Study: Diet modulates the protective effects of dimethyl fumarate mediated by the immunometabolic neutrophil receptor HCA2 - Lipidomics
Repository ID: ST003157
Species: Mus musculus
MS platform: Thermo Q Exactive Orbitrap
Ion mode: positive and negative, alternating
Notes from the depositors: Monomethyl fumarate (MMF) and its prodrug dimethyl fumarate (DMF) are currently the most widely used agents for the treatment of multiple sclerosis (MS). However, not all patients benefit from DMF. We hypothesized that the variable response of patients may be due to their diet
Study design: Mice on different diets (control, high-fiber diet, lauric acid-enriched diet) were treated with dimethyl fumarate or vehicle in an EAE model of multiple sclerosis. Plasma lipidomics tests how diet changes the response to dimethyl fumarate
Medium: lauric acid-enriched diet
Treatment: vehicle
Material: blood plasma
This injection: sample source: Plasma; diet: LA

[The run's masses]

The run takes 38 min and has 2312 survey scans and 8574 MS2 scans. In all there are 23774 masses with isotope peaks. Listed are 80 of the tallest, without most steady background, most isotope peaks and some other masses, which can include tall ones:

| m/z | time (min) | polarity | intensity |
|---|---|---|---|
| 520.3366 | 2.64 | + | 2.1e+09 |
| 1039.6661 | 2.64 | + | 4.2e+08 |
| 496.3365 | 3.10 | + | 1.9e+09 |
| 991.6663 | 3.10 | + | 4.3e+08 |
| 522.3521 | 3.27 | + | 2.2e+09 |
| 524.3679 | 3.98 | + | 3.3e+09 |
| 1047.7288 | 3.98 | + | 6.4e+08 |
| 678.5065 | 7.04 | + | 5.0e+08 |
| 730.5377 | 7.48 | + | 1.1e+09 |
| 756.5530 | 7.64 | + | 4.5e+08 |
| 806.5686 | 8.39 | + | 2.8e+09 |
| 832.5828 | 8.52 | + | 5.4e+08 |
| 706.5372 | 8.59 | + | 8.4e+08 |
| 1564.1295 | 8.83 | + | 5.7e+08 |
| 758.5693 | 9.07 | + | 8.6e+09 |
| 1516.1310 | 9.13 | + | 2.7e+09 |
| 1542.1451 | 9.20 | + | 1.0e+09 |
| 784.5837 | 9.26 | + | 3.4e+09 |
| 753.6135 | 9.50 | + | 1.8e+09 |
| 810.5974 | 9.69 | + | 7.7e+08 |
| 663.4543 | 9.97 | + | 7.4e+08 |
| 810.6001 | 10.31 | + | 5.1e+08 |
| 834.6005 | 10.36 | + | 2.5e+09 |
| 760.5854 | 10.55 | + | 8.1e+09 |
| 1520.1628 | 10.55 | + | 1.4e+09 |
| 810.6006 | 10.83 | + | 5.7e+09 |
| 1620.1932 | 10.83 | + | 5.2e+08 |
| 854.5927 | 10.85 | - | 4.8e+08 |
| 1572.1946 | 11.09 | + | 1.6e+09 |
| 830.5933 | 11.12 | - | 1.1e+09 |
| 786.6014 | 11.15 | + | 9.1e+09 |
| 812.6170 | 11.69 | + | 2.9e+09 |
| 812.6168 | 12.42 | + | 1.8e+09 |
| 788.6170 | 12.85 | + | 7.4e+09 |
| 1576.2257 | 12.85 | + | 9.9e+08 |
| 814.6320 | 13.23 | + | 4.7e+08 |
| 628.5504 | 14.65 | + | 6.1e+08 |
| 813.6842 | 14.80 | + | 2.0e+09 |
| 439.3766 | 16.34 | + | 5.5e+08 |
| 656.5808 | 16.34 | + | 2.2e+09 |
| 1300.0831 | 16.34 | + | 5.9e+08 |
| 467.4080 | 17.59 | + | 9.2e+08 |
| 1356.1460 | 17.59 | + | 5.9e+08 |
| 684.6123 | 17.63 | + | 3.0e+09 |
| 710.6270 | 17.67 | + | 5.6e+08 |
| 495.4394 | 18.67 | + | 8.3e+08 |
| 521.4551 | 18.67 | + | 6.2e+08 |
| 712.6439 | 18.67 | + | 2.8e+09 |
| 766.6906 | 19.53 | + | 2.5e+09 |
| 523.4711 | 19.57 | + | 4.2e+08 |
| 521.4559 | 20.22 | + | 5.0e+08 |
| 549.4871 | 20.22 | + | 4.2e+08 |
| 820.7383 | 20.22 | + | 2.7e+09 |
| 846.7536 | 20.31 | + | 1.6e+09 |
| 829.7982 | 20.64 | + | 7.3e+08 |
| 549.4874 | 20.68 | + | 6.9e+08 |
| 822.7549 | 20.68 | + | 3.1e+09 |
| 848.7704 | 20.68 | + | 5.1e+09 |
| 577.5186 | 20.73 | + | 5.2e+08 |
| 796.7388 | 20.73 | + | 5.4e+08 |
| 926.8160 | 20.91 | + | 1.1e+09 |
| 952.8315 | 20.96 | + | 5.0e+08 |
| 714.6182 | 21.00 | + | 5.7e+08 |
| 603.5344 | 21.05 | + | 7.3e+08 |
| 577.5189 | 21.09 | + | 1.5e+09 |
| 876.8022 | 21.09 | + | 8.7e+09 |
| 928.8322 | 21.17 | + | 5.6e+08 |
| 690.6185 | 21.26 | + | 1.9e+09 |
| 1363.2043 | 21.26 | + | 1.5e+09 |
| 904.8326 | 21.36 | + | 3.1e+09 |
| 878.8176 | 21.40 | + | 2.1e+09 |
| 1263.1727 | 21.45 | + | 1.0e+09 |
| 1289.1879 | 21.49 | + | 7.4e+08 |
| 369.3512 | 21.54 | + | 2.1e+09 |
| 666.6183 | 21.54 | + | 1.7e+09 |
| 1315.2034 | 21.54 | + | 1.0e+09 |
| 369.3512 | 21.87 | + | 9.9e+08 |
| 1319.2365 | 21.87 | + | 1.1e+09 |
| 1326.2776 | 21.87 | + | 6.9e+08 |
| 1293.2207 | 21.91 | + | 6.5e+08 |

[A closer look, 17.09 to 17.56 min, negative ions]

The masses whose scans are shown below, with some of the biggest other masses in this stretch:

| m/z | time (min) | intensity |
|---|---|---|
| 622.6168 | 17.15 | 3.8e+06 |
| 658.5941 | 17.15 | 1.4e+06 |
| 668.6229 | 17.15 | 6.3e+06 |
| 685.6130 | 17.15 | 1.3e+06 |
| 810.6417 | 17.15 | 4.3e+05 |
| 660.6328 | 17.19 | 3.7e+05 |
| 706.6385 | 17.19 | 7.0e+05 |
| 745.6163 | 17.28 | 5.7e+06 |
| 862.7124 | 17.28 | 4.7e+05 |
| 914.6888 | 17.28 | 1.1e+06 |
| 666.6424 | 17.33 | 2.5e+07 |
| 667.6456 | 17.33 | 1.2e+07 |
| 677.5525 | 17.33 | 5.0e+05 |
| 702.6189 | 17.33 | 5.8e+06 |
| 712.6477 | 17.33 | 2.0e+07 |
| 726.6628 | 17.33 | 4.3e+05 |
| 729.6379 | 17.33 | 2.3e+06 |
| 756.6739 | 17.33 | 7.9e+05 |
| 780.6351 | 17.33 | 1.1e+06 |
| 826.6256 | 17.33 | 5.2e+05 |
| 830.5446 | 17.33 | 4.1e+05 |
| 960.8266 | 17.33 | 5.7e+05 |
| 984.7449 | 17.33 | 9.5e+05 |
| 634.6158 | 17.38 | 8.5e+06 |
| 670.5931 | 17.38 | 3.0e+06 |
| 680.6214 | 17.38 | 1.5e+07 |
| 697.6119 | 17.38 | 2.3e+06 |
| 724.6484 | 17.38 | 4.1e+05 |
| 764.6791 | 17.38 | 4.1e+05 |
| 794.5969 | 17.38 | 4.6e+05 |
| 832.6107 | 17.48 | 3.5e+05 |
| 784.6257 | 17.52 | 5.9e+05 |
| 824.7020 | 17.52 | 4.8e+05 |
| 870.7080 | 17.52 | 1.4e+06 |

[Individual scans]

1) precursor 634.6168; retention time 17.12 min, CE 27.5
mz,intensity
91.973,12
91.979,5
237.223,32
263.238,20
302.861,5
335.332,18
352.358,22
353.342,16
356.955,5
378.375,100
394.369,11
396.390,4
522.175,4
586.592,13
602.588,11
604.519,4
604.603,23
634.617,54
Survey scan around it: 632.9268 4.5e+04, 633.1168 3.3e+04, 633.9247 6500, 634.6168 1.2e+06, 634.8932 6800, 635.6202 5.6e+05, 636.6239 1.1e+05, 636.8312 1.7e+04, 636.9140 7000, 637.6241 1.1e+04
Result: Ion formula C41H80NO3-; adduct and structure open. Estimated probability 1.00. Likely class: Sphingolipids.
Peak formulas, by exact mass: 237.223 C16H29O-; 263.238 C18H31O-; 335.332 C23H43O-; 352.358 C23H46NO-; 353.342 C23H45O2-; 378.375 C25H48NO-; 394.369 C25H48NO2-; 586.592 C40H76NO- (CH4O2 lost); 602.588 C40H76NO2- (CH4O lost); 604.603 C40H78NO2- (CH2O lost); 634.617 precursor

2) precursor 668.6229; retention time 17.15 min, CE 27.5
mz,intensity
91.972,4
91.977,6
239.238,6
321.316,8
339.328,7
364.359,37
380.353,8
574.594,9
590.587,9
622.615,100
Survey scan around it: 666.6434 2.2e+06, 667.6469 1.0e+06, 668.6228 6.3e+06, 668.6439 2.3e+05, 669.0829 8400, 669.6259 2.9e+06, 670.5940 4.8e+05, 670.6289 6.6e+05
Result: Ion formula C41H82NO5-; adduct and structure open. Estimated probability 1.00. Likely class: Sphingolipids.
Peak formulas, by exact mass: 239.238 C16H31O-; 321.316 C22H41O-; 339.328 C22H43O2-; 364.359 C24H46NO-; 380.353 C24H46NO2-; 574.594 C39H76NO- (C2H6O4 lost); 590.587 C39H76NO2- (C2H6O3 lost); 622.615 C40H80NO3- (CH2O2 lost)

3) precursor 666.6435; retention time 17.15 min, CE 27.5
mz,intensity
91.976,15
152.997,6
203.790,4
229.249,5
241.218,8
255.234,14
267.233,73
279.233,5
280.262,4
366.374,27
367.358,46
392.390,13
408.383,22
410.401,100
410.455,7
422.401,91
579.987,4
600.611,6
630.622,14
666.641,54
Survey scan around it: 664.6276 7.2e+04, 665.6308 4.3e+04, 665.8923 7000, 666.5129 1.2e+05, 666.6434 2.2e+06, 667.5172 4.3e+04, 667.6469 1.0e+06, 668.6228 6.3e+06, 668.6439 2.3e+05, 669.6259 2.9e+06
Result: Ion C42H84NO4-, likely [M-H]- of C42H85NO4; structure open. Estimated probability 0.98. Likely class: Sphingolipids.
Peak formulas, by exact mass: 241.218 C15H29O2-; 255.234 C16H31O2-; 267.233 C17H31O2-; 279.233 C18H31O2-; 366.374 C24H48NO-; 367.358 C24H47O2-; 392.390 C26H50NO-; 408.383 C26H50NO2-; 410.401 C26H52NO2-; 422.401 C27H52NO2-; 600.611 C41H78NO-; 630.622 C42H80NO2- (2 H2O lost); 666.641 precursor

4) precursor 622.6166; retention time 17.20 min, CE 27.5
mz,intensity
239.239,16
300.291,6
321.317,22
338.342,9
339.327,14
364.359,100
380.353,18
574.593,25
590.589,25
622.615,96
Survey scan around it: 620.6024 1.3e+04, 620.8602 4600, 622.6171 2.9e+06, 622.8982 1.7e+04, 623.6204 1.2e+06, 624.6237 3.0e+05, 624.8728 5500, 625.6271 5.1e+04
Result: Elutes with scan 2, and the two masses fit one molecule, C40H81NO3, as [M+HCOO]- there and [M-H]- here. That would make the ion C40H80NO3-.
Peak formulas, by exact mass: 239.239 C16H31O-; 300.291 C18H38NO2-; 321.317 C22H41O-; 338.342 C22H44NO-; 339.327 C22H43O2-; 364.359 C24H46NO-; 380.353 C24H46NO2-; 574.593 C39H76NO- (CH4O2 lost); 590.589 C39H76NO2- (CH4O lost); 622.615 precursor

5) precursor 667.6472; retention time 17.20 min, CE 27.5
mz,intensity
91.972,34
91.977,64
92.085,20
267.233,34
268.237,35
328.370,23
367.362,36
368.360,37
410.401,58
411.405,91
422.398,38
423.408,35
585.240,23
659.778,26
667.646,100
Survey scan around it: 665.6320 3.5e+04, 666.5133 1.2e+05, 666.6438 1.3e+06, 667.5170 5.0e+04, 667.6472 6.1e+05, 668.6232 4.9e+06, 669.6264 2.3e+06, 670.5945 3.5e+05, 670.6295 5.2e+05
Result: Best ion formula, uncertain: C42H84NO4-. What was isolated is the M+1 isotope of that ion.

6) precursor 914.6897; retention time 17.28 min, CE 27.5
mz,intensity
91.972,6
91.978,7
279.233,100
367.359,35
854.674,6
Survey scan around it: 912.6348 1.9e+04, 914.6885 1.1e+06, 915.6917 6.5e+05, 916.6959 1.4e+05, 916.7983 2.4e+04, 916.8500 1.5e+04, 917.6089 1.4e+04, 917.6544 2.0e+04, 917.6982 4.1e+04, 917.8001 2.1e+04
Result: PC 18:2_24:0, C50H96NO8P, [M+HCOO]-; phosphatidylcholine by its class-specific fragments.
Peak formulas, by exact mass: 279.233 C18H31O2-; 367.359 C24H47O2-

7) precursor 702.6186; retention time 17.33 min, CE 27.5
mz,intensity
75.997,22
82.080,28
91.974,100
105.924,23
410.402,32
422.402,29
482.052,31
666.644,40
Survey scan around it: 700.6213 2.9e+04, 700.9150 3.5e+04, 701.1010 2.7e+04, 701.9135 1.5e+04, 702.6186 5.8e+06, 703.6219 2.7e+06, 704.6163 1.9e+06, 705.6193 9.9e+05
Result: Appears at about the same time as scan 3, and the two masses fit one molecule, C42H85NO4, as [M-H]- there and [M+Cl]- here. That would make the ion C42H85ClNO4-.

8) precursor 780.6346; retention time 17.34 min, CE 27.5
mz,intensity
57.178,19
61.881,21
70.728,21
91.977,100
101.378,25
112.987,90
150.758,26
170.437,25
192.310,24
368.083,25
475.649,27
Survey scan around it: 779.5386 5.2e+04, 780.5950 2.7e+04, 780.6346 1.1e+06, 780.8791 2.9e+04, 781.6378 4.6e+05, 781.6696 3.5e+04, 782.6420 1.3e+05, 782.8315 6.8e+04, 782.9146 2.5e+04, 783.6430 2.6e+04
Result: Elutes with scan 3, and the two masses fit one molecule, C42H85NO4, as [M-H]- there and [M+CF3COO]- here. The ion is then C44H85F3NO6-.

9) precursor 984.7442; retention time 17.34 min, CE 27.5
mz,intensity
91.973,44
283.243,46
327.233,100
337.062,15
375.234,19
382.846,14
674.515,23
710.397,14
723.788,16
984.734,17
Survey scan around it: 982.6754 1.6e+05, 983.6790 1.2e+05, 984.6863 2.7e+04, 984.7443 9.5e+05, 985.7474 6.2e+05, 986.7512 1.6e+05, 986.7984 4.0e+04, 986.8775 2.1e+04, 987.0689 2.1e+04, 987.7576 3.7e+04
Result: Ion C59H103NO8P-, likely [M-H]- of C59H104NO8P; structure open. Estimated probability 0.78. Likely class: Glycerophospholipids. A better scan would help confirm this.
Peak formulas, by exact mass: 283.243 C21H31-; 337.062 C19H14O4P-
Ranked candidates for C59H104NO8P [M-H]-: 0.25 CCC=CCC=CCC=CCC=CCC=CCC=CCCC(=O)OC(COC=CCCCCCCCCCCCCCC)COP(=O)(O)OCCNC(=O)CCCCCCCCCCCCCCC; 0.14 CCC=CCC=CCC=CCC=CCC=CCC=CCCC(=O)OC(COC=CCCCCCCCCCCCCCCCC)COP(=O)(O)OCCNC(=O)CCCCCCCCCCCCC; 0.61 something else

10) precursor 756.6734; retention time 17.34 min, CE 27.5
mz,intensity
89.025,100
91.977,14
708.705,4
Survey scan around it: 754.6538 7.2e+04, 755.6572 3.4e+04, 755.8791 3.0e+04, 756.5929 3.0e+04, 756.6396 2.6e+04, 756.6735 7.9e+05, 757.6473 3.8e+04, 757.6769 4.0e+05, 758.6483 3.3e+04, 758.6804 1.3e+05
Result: Tentatively the lipid Cer 43:0;O4 (C43H87NO5, [M+CH3COO]-). Estimated probability 0.51.
Peak formulas, by exact mass: 89.025 C3H5O3-

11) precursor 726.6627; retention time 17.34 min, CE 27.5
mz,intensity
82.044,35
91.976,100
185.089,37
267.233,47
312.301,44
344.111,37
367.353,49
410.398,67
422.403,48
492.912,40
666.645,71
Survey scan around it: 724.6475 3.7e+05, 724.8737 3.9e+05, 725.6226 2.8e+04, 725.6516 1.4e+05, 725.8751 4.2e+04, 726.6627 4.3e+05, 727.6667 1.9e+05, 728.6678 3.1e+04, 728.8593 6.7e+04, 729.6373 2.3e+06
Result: Ion formula C44H88NO6-; adduct and structure open. Estimated probability 0.99. Likely class: Sphingolipids.
Peak formulas, by exact mass: 267.233 C17H31O2-; 410.398 C26H52NO2-; 422.403 C27H52NO2-; 666.645 C42H84NO4- (C2H4O2 lost)

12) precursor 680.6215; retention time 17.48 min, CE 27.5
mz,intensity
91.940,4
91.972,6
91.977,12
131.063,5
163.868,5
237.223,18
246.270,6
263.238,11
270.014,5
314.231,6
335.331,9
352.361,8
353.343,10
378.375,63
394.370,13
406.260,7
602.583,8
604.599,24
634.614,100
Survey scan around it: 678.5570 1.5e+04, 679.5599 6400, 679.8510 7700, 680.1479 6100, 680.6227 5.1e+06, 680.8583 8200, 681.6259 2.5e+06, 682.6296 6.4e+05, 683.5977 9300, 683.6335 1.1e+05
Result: This mass peaks at the same time as that of scan 1, and the two masses fit one molecule, C41H81NO3, as [M-H]- there and [M+HCOO]- here. So this ion is probably C42H82NO5-.
Peak formulas, by exact mass: 237.223 C16H29O-; 263.238 C18H31O-; 335.331 C23H43O-; 352.361 C23H46NO-; 353.343 C23H45O2-; 378.375 C25H48NO-; 394.370 C25H48NO2-; 634.614 C41H80NO3- (CH2O2 lost)

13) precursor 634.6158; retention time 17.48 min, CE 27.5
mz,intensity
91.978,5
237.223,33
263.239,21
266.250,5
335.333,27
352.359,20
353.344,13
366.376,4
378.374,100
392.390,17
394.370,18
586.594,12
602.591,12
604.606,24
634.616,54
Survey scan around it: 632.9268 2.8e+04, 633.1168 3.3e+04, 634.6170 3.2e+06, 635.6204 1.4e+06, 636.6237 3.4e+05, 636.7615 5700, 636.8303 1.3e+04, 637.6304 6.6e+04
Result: Ion formula C41H80NO3-; adduct and structure open. Estimated probability 1.00. Likely class: Sphingolipids.
Peak formulas, by exact mass: 237.223 C16H29O-; 263.239 C18H31O-; 266.250 C17H32NO-; 335.333 C23H43O-; 352.359 C23H46NO-; 353.344 C23H45O2-; 366.376 C24H48NO-; 378.374 C25H48NO-; 392.390 C26H50NO-; 394.370 C25H48NO2-; 586.594 C40H76NO- (CH4O2 lost); 602.591 C40H76NO2- (CH4O lost); 604.606 C40H78NO2- (CH2O lost); 634.616 precursor

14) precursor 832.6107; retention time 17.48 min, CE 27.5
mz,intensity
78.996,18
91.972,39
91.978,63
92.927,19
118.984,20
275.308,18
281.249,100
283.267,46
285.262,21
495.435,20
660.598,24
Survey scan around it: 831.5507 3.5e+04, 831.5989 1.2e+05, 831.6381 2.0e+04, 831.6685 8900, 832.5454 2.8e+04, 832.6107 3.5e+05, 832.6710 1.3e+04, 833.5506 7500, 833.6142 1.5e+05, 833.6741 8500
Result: Ion C45H87NO10P-, likely [M+HCOO]- of C44H86NO8P; structure open. Estimated probability 0.80.
Peak formulas, by exact mass: 281.249 C18H33O2-; 283.267 C18H35O2-; 660.598 C42H78NO4- (C3H9O6P lost)

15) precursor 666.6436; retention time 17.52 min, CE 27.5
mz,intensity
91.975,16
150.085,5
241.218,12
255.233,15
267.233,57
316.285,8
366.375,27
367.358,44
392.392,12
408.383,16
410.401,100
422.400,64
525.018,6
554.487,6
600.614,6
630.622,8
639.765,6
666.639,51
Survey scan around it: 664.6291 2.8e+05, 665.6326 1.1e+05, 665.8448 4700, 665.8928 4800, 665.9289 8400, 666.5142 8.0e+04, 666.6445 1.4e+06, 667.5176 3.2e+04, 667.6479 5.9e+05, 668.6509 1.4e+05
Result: Elutes with scan 11, and the two masses fit one molecule, C42H85NO4, as [M+CH3COO]- there and [M-H]- here. The ion is then C42H84NO4-.
Peak formulas, by exact mass: 241.218 C15H29O2-; 255.233 C16H31O2-; 267.233 C17H31O2-; 316.285 C18H38NO3-; 366.375 C24H48NO-; 367.358 C24H47O2-; 392.392 C26H50NO-; 408.383 C26H50NO2-; 410.401 C26H52NO2-; 422.400 C27H52NO2-; 600.614 C41H78NO-; 630.622 C42H80NO2- (2 H2O lost); 666.639 precursor

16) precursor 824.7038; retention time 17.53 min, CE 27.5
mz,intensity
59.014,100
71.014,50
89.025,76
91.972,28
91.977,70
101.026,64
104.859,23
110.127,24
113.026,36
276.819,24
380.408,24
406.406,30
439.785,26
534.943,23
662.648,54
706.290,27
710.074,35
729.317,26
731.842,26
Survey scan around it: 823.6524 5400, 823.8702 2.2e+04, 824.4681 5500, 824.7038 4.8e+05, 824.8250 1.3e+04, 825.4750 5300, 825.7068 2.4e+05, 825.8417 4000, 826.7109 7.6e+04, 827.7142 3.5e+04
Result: Fragments with one fitting formula: 113.026 C5H5O3-, 71.014 C3H3O2-, 59.014 C2H3O2-.

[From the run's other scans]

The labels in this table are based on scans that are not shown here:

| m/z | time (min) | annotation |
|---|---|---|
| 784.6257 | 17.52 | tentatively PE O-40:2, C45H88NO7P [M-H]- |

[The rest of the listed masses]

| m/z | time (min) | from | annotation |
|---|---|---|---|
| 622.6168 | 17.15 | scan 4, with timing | probably [M-H]- of the molecule that gives 668.6229 (C40H81NO3) |
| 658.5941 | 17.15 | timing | probably [M+Cl]- of the molecule that gives 668.6229 (C40H81NO3) |
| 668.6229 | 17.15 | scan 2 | C41H82NO5-, which with 622.6168, 658.5941 and 685.6130 fits [M+HCOO]- of C40H81NO3 |
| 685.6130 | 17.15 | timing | probably [M+NO3]- of the molecule that gives 668.6229 (C40H81NO3) |
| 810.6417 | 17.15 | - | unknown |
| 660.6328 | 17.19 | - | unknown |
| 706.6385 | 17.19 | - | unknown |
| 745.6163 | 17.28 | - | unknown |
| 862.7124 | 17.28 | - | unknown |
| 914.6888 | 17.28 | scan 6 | PC 18:2_24:0, C50H96NO8P [M+HCOO]- |
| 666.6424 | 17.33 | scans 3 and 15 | probably C42H85NO4 [M-H]- |
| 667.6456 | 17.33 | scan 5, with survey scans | probably an isotope peak of 666.6424 |
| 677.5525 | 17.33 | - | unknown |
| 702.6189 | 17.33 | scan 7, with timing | probably [M+Cl]- of the molecule that gives 666.6424 (C42H85NO4) |
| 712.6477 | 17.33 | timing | probably [M+HCOO]- of the molecule that gives 666.6424 (C42H85NO4) |
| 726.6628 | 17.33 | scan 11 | C44H88NO6- |
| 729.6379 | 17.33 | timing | probably [M+NO3]- of the molecule that gives 666.6424 (C42H85NO4) |
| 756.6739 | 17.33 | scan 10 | tentatively Cer 43:0;O4, C43H87NO5 [M+CH3COO]- |
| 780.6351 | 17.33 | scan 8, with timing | probably [M+CF3COO]- of the molecule that gives 666.6424 (C42H85NO4) |
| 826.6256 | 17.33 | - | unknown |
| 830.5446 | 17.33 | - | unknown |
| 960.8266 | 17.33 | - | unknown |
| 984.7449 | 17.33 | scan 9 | probably C59H104NO8P [M-H]- |
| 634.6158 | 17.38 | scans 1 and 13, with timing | probably [M-H]- of the molecule that gives 680.6214 (C41H81NO3) |
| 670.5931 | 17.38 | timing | probably [M+Cl]- of the molecule that gives 680.6214 (C41H81NO3) |
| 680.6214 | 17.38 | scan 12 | C42H82NO5-, which with 634.6158, 670.5931 and 697.6119 fits [M+HCOO]- of C41H81NO3 |
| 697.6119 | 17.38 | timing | probably [M+NO3]- of the molecule that gives 680.6214 (C41H81NO3) |
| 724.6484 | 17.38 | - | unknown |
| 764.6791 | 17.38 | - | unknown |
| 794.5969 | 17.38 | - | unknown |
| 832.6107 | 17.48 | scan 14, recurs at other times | probably C44H86NO8P [M+HCOO]- (perhaps background, or a peak's tail) |
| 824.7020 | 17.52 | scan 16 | unknown |
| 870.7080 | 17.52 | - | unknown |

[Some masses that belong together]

- At 17.15 min, 4 masses probably come from one molecule, C40H81NO3: 668.6229 [M+HCOO]-, 622.6168 [M-H]-, 658.5941 [M+Cl]- and 685.6130 [M+NO3]-.
- At 17.33 min, 5 masses probably come from one molecule, C42H85NO4: 666.6424 [M-H]-, 712.6477 [M+HCOO]-, 702.6189 [M+Cl]-, 729.6379 [M+NO3]- and 780.6351 [M+CF3COO]-.
- At 17.38 min, 4 masses probably come from one molecule, C41H81NO3: 680.6214 [M+HCOO]-, 634.6158 [M-H]-, 670.5931 [M+Cl]- and 697.6119 [M+NO3]-.